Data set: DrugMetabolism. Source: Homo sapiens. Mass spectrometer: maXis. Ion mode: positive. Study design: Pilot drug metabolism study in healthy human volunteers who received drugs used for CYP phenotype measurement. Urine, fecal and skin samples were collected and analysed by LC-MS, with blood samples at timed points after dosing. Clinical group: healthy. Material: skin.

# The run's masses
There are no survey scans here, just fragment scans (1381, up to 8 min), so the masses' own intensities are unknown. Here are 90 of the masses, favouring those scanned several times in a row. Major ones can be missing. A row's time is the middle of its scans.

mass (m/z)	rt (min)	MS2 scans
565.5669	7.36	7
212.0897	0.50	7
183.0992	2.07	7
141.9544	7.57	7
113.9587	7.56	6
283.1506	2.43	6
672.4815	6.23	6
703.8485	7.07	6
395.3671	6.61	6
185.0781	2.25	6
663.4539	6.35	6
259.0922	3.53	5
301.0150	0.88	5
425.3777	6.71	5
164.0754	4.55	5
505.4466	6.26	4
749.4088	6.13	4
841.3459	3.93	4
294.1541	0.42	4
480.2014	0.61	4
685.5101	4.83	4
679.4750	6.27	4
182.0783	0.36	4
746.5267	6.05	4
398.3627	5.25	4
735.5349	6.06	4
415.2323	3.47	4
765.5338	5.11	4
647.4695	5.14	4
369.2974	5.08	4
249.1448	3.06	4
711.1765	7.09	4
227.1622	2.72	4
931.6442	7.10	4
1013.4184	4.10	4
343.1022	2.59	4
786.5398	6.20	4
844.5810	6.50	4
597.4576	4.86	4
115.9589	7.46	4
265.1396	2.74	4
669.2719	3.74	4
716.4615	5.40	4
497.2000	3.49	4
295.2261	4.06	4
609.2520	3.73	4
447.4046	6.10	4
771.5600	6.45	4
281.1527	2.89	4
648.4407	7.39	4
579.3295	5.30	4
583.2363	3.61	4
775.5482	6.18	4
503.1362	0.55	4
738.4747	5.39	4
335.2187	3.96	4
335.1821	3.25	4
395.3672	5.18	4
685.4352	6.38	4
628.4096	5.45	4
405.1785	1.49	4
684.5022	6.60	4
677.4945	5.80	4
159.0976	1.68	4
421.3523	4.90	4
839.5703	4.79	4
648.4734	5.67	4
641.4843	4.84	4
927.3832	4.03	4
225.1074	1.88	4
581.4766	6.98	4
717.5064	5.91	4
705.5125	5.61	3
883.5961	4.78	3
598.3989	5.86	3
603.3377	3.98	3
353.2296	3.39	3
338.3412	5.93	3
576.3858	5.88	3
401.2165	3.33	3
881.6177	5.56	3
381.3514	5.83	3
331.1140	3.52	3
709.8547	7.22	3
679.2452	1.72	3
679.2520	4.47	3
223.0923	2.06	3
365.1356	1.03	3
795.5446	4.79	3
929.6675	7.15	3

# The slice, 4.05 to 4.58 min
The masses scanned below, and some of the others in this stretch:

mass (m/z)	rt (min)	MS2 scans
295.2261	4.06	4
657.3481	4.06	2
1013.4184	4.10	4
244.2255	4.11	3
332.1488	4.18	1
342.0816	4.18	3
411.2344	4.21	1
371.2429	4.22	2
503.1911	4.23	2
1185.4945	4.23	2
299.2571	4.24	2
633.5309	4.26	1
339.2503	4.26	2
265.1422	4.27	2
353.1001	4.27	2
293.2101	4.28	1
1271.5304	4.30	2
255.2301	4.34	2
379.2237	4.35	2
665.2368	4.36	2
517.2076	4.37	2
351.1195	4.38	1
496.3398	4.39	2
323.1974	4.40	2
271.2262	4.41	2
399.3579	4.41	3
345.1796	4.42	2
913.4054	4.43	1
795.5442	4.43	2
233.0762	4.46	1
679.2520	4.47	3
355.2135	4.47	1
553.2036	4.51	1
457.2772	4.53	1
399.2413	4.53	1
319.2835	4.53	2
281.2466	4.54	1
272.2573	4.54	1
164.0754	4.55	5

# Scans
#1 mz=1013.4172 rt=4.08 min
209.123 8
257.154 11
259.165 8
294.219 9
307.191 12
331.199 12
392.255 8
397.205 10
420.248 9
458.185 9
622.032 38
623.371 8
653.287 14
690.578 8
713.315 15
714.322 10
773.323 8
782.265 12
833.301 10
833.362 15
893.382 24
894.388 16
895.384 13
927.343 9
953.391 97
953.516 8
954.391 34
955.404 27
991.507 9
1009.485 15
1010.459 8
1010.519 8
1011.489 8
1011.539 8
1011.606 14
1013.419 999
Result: Tentative composition C46H70NaO23+. A better scan would help confirm this. (p = 0.72).
Fragment ions: 257.154 = C17H21O2+ | 259.165 = C15H24NaO2+ | 307.191 = C18H27O4+ | 331.199 = C22H28NaO+ | 397.205 = C17H33O10+ | 953.391 = C44H66NaO21+ (loss of C2H4O2) | 1013.419 = precursor

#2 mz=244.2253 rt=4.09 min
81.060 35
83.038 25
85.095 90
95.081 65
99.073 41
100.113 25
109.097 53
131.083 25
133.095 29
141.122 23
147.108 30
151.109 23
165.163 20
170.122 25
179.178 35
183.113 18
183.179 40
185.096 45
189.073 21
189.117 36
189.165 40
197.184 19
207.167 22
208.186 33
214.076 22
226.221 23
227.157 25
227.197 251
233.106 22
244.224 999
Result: Composition C14H30NO2+; not identified further. A better scan would help confirm this.

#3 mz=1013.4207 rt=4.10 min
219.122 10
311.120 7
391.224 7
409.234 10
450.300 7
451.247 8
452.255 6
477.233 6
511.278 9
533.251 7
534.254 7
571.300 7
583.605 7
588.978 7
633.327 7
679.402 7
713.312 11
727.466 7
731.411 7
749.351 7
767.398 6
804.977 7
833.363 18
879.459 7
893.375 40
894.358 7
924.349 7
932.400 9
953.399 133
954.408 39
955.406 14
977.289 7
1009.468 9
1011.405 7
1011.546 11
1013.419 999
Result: Tentative composition C46H70NaO23+. A better scan would help confirm this. (p = 0.72).
Fragment ions: 219.122 = C10H19O5+ | 1013.419 = precursor

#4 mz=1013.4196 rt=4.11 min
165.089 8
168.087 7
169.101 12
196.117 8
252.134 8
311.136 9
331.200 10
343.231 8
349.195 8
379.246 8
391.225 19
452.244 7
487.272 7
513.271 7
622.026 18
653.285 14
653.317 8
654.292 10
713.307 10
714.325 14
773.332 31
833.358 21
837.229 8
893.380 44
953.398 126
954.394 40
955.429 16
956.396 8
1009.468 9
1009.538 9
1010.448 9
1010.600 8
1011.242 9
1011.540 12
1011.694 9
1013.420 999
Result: Tentative composition C46H70NaO23+. A better scan would help confirm this. (p = 0.72).
Fragment ions: 169.101 = C13H13+ | 311.136 = C21H20NaO+ | 331.200 = C22H28NaO+ | 487.272 = C21H43O12+ | 1013.420 = precursor

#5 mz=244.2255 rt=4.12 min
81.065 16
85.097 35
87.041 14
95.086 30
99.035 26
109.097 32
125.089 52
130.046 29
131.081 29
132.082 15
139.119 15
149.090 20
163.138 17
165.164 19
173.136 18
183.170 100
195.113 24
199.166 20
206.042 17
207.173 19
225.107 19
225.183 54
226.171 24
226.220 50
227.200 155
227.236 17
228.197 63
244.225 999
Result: Likely N-lauroylethanolamine, CCCCCCCCCCCC(=O)NCCO or a close isomer (C14H29NO2, [M+H]+).

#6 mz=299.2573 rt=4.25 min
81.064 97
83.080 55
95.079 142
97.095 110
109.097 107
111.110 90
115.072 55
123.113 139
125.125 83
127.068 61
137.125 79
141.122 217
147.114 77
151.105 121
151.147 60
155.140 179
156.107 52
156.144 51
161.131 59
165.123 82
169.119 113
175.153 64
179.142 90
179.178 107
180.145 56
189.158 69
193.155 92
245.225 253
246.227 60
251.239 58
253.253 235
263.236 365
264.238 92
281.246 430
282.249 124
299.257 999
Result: Composition C18H35O3+; not identified further.

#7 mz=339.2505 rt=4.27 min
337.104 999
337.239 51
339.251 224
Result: Tentative composition C18H36NaO4+. Much of the strong signal is not assigned to this ion.

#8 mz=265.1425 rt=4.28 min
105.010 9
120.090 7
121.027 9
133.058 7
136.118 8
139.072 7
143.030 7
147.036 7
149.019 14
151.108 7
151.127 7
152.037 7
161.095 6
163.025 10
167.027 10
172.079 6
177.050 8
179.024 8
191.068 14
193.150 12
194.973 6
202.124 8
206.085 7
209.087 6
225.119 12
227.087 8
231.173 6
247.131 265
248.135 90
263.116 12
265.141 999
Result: C15H21O4+; most likely C15H20O4 as [M+H]+. No structure assigned. (p = 0.74).
Fragment ions: 191.068 = C11H11O3+ (loss of C4H10O) | 247.131 = C15H19O3+ (loss of H2O) | 265.141 = precursor
Chance of each structure for C15H20O4 [M+H]+: Gamma-CEHC, Cc1c(O)cc2c(c1C)OC(C)(CCC(=O)O)CC2, p=0.14 | O=C(O)c1cc(O)c2c(c1O)CCCCCCCC2, p=0.03 | none of these, p=0.83

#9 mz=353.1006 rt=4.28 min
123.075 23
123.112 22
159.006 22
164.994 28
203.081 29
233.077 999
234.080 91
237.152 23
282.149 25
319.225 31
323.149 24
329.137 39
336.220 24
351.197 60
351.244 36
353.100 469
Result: C18H18NaO6+; most likely C18H18O6 as [M+Na]+. No structure assigned. A better scan would help confirm this. (p = 0.84).
Chance of each structure for C18H18O6 [M+Na]+: O=C(OCCOCCOC(=O)c1ccccc1O)c1ccccc1 (in silico), p=0.18 | none of these, p=0.82

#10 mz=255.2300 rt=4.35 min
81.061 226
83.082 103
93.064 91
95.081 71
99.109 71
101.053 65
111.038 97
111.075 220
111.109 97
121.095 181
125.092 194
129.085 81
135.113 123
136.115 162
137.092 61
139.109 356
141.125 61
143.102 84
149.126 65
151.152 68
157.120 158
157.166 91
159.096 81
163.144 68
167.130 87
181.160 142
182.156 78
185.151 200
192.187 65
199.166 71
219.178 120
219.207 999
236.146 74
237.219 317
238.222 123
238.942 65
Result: Composition C16H31O2+; not identified further. A better scan would help confirm this.

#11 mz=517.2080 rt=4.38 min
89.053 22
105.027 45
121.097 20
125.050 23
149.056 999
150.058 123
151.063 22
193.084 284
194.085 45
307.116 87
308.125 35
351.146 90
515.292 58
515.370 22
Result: Tentative composition C27H33O10+. Much of the strong signal is not assigned to this ion.

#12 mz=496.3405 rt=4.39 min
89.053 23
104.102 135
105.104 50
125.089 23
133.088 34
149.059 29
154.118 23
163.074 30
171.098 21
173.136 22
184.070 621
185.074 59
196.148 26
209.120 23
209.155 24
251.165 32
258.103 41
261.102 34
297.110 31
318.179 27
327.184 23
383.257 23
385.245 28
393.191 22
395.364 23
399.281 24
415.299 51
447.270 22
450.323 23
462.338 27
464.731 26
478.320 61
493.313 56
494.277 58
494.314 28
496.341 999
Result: Composition C24H51NO7P+; not identified further.

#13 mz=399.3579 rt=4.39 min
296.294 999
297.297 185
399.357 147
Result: Likely pendecamaine, CCCCCCCCCCCCCCCC(=O)NCCC[N+](C)(C)CC(=O)[O-] or a close isomer (C23H46N2O3, [M+H]+). (p = 0.80). Likely class: Carboxylic acids and derivatives.
Fragment ions: 296.294 = C19H38NO+ (loss of C4H9NO2) | 399.357 = precursor

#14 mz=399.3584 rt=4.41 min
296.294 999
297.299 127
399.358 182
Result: Likely pendecamaine, CCCCCCCCCCCCCCCC(=O)NCCC[N+](C)(C)CC(=O)[O-] or a close isomer (C23H46N2O3, [M+H]+). (p = 0.80). Likely class: Carboxylic acids and derivatives.
Fragment ions: 296.294 = C19H38NO+ (loss of C4H9NO2) | 399.358 = precursor

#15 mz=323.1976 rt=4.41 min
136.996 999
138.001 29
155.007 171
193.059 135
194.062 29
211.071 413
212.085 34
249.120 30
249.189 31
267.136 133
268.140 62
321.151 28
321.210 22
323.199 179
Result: Tentative composition C15H32O5P+. A better scan would help confirm this. Much of the strong signal is not assigned to this ion.

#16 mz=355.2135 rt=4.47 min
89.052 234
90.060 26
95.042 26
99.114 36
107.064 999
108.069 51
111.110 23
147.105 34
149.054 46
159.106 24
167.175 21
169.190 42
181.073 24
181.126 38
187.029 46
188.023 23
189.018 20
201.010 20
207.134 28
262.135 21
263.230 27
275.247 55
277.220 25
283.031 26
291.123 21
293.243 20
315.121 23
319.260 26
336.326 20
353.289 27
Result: Tentative composition C16H35O6S+. A better scan would help confirm this. Much of the strong signal is not assigned to this ion.

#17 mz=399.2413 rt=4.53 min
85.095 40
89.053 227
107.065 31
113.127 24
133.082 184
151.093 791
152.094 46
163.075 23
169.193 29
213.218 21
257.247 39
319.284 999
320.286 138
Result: Tentative composition C18H39O7S+. Another ion of the same compound would help confirm this. Much of the strong signal is not assigned to this ion.

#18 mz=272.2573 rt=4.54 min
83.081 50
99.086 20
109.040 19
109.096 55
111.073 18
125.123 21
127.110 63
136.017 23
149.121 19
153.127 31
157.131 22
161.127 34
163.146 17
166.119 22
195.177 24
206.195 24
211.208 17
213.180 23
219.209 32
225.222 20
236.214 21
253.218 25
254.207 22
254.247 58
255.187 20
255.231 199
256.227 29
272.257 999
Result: C16H34NO2+; most likely C16H33NO2 as [M+H]+. No structure assigned. (p = 0.84).
Fragment ions: 127.110 = C8H15O+ (loss of C8H19NO) | 219.209 = C16H27+ (loss of 2 H2O + NH3) | 225.222 = C15H29O+ (loss of CH5NO) | 254.247 = C16H32NO+ (loss of H2O) | 255.231 = C16H31O2+ (loss of NH3) | 256.227 = C15H30NO2+ (loss of CH4) | 272.257 = precursor
Chance of each structure for C16H33NO2 [M+H]+: Myristoyl Ethanolamide, CCCCCCCCCCCCCC(=O)NCCO, p=0.20 | none of these, p=0.80

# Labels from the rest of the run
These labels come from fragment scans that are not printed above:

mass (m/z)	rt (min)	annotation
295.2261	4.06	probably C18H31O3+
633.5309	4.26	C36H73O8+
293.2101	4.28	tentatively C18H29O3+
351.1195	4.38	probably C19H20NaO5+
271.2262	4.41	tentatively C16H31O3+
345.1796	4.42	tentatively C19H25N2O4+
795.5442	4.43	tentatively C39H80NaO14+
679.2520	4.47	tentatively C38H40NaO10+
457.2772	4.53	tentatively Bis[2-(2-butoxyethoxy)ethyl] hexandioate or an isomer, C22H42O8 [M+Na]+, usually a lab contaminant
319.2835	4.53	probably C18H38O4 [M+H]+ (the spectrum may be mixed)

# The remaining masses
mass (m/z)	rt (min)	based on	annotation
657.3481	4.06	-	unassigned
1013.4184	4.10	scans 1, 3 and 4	tentatively C46H70NaO23+
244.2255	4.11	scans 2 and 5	likely N-lauroylethanolamine or an isomer, C14H29NO2 [M+H]+
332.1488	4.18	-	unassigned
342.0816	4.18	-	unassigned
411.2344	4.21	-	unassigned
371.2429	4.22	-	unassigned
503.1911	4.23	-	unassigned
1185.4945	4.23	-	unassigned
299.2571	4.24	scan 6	probably C18H35O3+
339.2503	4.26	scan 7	tentatively C18H36NaO4+ (the spectrum may be mixed)
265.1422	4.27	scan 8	probably C15H20O4 [M+H]+
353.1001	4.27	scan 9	probably C18H18O6 [M+Na]+
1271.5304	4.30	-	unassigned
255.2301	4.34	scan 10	probably C16H31O2+
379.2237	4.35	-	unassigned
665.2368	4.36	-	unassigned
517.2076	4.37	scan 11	tentatively C27H33O10+ (the spectrum may be mixed)
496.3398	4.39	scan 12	probably C24H51NO7P+
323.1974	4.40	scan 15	tentatively C15H32O5P+ (the spectrum may be mixed)
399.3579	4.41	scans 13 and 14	likely pendecamaine or an isomer, C23H46N2O3 [M+H]+, usually a lab contaminant
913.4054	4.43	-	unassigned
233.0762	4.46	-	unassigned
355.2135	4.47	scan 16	tentatively C16H35O6S+ (the spectrum may be mixed)
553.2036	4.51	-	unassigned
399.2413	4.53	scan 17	tentatively C18H39O7S+ (the spectrum may be mixed)
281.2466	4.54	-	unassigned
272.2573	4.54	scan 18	probably C16H33NO2 [M+H]+
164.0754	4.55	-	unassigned